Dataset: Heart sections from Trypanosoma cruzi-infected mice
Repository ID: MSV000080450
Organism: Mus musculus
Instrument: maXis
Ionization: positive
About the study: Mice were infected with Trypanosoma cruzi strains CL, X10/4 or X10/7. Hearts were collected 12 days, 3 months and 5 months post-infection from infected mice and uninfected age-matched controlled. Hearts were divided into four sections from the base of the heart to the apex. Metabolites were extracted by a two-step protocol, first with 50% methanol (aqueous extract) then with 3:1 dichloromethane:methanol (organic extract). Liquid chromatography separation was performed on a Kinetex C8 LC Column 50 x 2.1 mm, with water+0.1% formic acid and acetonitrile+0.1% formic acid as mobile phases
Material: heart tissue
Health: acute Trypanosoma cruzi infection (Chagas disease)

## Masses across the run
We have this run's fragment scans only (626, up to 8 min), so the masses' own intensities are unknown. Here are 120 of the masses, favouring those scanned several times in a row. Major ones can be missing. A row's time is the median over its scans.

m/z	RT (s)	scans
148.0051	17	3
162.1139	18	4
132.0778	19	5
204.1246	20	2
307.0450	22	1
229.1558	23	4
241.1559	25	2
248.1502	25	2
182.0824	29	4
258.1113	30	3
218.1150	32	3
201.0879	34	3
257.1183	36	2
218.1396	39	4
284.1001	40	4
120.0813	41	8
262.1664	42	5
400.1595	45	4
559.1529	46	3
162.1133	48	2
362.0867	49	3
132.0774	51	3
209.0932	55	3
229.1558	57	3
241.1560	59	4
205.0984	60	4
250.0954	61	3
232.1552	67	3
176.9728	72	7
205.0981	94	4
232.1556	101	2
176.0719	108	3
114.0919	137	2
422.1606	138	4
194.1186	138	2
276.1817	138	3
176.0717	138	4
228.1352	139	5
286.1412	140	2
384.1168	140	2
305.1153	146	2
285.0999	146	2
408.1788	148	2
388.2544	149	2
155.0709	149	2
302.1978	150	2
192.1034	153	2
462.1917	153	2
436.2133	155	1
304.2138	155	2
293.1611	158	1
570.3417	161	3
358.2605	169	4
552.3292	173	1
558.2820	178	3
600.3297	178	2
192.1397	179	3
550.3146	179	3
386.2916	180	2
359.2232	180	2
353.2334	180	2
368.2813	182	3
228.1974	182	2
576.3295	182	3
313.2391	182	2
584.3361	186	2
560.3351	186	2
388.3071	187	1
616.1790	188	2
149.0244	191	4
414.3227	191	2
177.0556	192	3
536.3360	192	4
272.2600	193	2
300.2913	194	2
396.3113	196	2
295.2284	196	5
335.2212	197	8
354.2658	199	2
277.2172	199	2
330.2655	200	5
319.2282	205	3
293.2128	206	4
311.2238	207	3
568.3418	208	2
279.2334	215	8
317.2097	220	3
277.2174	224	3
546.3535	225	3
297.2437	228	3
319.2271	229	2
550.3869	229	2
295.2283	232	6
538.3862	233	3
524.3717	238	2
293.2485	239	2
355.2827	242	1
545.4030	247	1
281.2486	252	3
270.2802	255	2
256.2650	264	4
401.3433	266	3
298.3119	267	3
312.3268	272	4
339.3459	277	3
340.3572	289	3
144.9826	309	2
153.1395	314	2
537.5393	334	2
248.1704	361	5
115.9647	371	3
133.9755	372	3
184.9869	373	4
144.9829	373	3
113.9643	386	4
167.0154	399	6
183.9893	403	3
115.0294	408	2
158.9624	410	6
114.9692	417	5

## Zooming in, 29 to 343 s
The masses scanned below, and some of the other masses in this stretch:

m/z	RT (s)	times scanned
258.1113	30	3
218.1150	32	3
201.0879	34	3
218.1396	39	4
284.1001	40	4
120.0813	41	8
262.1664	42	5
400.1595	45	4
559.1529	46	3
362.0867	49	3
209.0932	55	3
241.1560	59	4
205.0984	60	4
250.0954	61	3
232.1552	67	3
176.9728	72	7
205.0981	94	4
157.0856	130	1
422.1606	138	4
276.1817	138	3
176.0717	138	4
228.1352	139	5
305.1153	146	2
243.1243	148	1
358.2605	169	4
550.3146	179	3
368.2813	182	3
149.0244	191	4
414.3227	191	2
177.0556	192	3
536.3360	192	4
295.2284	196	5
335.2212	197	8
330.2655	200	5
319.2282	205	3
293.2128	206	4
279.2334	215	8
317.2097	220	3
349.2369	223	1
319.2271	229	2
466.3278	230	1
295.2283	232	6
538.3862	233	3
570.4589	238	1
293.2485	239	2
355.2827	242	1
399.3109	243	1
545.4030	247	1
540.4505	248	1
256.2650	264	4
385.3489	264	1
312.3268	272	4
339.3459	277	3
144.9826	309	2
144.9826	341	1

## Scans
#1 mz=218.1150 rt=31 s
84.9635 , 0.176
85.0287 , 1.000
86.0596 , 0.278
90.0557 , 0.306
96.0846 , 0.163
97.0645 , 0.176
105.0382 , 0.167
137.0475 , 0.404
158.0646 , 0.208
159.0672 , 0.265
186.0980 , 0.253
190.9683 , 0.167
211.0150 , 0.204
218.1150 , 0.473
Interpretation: Best ion formula, uncertain: C8H16N3O4+. This ion alone may not settle the call.

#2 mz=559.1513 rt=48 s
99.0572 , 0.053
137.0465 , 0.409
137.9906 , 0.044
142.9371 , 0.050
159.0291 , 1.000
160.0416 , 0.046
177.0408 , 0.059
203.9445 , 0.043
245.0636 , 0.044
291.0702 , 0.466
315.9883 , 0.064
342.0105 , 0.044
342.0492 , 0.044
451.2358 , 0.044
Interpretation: Composition C20H24N8NaO10+; not identified further. A better scan would help confirm this. (p = 0.97).
Peaks: 137.0465 C5H5N4O+

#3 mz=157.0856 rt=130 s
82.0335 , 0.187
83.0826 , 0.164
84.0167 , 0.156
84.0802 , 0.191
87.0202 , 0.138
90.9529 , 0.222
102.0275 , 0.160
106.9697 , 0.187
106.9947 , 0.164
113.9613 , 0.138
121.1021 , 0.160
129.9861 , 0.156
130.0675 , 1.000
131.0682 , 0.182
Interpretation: Low-mass fragments fit 84.0802 C5H10N+.

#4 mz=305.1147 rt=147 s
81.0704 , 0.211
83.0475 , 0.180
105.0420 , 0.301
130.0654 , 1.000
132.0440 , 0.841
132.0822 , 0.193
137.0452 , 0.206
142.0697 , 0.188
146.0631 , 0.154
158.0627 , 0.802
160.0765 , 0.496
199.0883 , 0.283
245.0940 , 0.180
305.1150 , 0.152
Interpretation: Best ion formula, uncertain: C15H17N2O5+. (p = 0.57).
Peaks: 81.0704 C6H9+; 130.0654 C9H8N+ loss of C6H9NO5; 132.0440 C8H6NO+ loss of C7H11NO4; 132.0822 C9H10N+ loss of C6H7NO5; 137.0452 C4H9O5+ loss of C11H8N2; 160.0765 C10H10NO+ loss of C5H7NO4; 199.0883 C12H11N2O+ loss of C3H6O4; 245.0940 C13H13N2O3+ loss of C2H4O2; 305.1150 precursor

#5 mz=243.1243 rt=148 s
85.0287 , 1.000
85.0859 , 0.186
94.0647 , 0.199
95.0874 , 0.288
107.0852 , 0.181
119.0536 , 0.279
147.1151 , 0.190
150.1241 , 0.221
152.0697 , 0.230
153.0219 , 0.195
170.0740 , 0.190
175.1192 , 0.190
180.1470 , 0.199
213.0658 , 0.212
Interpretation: Low-mass fragments fit 85.0287 C4H5O2+.

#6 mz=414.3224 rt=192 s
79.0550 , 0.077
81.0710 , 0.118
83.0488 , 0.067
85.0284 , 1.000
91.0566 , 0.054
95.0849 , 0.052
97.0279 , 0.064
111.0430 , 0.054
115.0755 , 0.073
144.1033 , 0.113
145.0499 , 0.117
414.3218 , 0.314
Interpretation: [M+H]+ of CAR 16:1;O, C23H43NO5 (rule-based lipid annotation). Only the carbons, unsaturation and extra oxygens of the chain are known.
Peaks: 79.0550 C6H7+; 81.0710 C6H9+; 83.0488 C5H7O+; 85.0284 C4H5O2+; 95.0849 C7H11+; 97.0279 C5H5O2+; 115.0755 C6H11O2+; 144.1033 C7H14NO2+; 145.0499 C6H9O4+; 414.3218 precursor

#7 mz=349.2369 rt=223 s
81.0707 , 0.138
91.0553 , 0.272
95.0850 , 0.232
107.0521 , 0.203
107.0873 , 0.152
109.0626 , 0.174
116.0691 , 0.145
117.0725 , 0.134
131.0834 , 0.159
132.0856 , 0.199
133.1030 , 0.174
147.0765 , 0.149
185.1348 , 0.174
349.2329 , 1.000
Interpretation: Low-mass fragments fit 147.0765 C5H11N2O3+, 133.1030 C10H13+, 107.0873 C8H11+, 91.0553 C7H7+, 81.0707 C6H9+.

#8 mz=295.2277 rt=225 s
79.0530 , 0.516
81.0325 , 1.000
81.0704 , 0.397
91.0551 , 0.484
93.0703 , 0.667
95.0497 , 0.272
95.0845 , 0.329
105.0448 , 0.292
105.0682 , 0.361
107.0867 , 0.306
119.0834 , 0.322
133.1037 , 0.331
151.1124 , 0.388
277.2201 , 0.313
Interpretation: Composition C18H31O3+; not identified further. A better scan would help confirm this. (p = 0.97).
Peaks: 81.0325 C5H5O+; 81.0704 C6H9+; 91.0551 C7H7+; 93.0703 C7H9+; 95.0497 C6H7O+; 107.0867 C8H11+ loss of C10H20O3; 151.1124 C10H15O+ loss of C8H16O2

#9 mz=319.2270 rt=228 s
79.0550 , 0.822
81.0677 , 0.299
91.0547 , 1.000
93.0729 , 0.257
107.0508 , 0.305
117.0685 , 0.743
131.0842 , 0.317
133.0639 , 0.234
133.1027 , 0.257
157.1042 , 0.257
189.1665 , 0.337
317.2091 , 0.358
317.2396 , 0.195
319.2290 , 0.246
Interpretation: Low-mass fragments fit 133.1027 C10H13+, 107.0508 C7H7O+, 91.0547 C7H7+, 79.0550 C6H7+.

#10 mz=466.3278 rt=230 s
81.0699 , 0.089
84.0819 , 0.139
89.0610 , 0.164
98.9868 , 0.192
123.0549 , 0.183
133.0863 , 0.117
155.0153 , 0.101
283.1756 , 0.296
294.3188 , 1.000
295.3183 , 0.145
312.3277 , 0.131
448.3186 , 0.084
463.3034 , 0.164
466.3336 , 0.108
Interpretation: Tentatively the lipid LPE O-18:1 (C23H48NO6P, [M+H]+). (p = 0.56).
Peaks: 81.0699 C6H9+; 84.0819 C5H10N+; 294.3188 C20H40N+ loss of C3H9O6P; 312.3277 C20H42NO+ loss of C3H7O5P; 448.3186 C23H47NO5P+ loss of H2O; 466.3336 precursor

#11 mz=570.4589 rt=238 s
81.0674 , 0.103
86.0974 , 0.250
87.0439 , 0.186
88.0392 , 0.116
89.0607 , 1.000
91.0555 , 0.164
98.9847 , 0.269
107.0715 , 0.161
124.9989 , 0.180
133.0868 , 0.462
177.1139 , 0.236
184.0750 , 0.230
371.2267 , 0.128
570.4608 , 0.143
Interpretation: Best ion formula, uncertain: C29H64NO9+. This spectrum alone may not be enough to confirm it. (p = 0.55).
Peaks: 87.0439 C4H7O2+; 89.0607 C4H9O2+; 91.0555 C7H7+; 107.0715 C4H11O3+; 133.0868 C6H13O3+; 177.1139 C8H17O4+; 371.2267 C16H35O9+ loss of C13H29N; 570.4608 precursor

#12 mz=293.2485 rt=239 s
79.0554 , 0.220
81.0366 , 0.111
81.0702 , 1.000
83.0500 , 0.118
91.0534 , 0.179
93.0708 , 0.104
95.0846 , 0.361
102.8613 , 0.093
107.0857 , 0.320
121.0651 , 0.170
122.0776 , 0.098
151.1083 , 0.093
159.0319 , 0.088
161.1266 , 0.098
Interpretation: Tentatively the lipid FA 19:3 (C19H32O2, [M+H]+). (p = 0.56).
Peaks: 79.0554 C6H7+; 81.0702 C6H9+; 83.0500 C5H7O+; 91.0534 C7H7+; 93.0708 C7H9+; 95.0846 C7H11+ loss of C12H22O2; 107.0857 C8H11+ loss of C11H22O2; 121.0651 C8H9O+ loss of C11H24O

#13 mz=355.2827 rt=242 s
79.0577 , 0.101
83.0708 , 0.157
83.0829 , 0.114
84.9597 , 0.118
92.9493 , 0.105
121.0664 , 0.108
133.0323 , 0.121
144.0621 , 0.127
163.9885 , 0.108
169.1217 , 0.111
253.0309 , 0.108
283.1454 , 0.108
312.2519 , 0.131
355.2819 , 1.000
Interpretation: Low-mass fragments fit 121.0664 C8H9O+.

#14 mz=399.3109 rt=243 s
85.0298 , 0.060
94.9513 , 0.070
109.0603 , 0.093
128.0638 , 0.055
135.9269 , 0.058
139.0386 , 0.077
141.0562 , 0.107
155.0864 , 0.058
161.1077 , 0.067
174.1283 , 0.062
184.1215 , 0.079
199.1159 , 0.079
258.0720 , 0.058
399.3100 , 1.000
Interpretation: Low-mass fragments fit 174.1283 C12H16N+, 161.1077 C10H13N2+, 155.0864 C12H11+, 85.0298 C4H5O2+.

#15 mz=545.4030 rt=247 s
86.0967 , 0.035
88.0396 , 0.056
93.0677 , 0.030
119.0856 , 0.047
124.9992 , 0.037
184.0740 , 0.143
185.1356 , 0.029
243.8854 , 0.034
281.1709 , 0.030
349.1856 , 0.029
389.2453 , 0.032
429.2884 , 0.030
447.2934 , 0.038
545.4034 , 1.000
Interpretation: Low-mass fragments fit 119.0856 C9H11+, 88.0396 C3H6NO2+, 86.0967 C5H12N+.

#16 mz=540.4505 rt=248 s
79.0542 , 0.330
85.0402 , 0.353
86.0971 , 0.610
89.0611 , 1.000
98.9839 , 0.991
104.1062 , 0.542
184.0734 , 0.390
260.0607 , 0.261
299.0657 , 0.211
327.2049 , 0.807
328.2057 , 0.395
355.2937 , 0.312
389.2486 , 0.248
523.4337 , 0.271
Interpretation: Low-mass fragments fit 104.1062 C5H14NO+, 89.0611 C4H9O2+, 86.0971 C5H12N+, 85.0402 C3H5N2O+, 79.0542 C6H7+.

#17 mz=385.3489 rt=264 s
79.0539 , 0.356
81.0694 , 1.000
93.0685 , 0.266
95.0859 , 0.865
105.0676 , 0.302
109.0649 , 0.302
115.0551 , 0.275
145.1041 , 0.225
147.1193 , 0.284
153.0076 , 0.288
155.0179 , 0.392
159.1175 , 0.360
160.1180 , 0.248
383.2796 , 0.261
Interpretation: Composition C27H45O+; not identified further.

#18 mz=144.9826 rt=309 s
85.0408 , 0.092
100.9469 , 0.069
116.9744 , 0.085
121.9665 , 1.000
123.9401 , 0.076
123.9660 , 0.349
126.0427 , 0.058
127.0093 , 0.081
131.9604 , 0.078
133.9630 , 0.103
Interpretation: Likely inorganic or metal-containing ion. (p = 0.80)

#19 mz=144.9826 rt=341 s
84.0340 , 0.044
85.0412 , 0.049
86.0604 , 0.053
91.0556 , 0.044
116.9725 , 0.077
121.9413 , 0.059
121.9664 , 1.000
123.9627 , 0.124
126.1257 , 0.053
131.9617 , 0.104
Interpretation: Likely inorganic or metal-containing ion. (p = 0.80)

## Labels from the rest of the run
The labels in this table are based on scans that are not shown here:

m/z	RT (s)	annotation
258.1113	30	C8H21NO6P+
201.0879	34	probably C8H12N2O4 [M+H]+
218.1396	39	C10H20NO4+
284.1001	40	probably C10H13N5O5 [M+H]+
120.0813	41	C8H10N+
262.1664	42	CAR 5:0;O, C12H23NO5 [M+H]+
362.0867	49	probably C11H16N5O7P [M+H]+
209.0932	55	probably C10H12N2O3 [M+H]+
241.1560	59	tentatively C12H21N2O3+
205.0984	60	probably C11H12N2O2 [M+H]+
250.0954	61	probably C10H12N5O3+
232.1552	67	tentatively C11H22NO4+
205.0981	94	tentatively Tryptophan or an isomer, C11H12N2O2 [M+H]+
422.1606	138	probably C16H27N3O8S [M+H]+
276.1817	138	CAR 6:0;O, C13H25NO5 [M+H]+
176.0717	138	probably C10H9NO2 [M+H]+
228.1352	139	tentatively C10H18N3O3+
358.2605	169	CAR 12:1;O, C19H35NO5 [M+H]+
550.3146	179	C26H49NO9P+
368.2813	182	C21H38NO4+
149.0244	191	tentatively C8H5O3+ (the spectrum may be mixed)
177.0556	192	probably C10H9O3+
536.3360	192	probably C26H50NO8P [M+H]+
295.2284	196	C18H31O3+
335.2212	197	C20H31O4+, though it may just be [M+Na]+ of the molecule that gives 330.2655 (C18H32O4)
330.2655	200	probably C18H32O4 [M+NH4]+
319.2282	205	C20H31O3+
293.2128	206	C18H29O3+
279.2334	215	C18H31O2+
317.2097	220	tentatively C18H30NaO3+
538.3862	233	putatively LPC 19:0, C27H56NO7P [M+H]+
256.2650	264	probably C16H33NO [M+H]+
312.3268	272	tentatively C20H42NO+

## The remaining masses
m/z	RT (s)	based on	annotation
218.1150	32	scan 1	tentatively C8H16N3O4+
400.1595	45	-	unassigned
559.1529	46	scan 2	probably C20H24N8NaO10+
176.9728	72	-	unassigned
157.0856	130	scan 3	unassigned
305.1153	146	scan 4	tentatively C15H17N2O5+
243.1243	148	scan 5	unassigned
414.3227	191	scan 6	CAR 16:1;O, C23H43NO5 [M+H]+
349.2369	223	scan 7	unassigned
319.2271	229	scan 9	unassigned
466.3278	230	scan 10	tentatively LPE O-18:1, C23H48NO6P [M+H]+
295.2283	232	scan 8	probably C18H31O3+
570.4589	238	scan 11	tentatively C29H64NO9+
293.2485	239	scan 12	tentatively FA 19:3, C19H32O2 [M+H]+
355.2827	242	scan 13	unassigned
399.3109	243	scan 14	unassigned
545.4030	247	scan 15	unassigned
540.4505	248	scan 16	unassigned
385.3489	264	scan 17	probably C27H45O+
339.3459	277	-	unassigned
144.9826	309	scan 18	probably an inorganic or metal-containing ion
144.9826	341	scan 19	probably an inorganic or metal-containing ion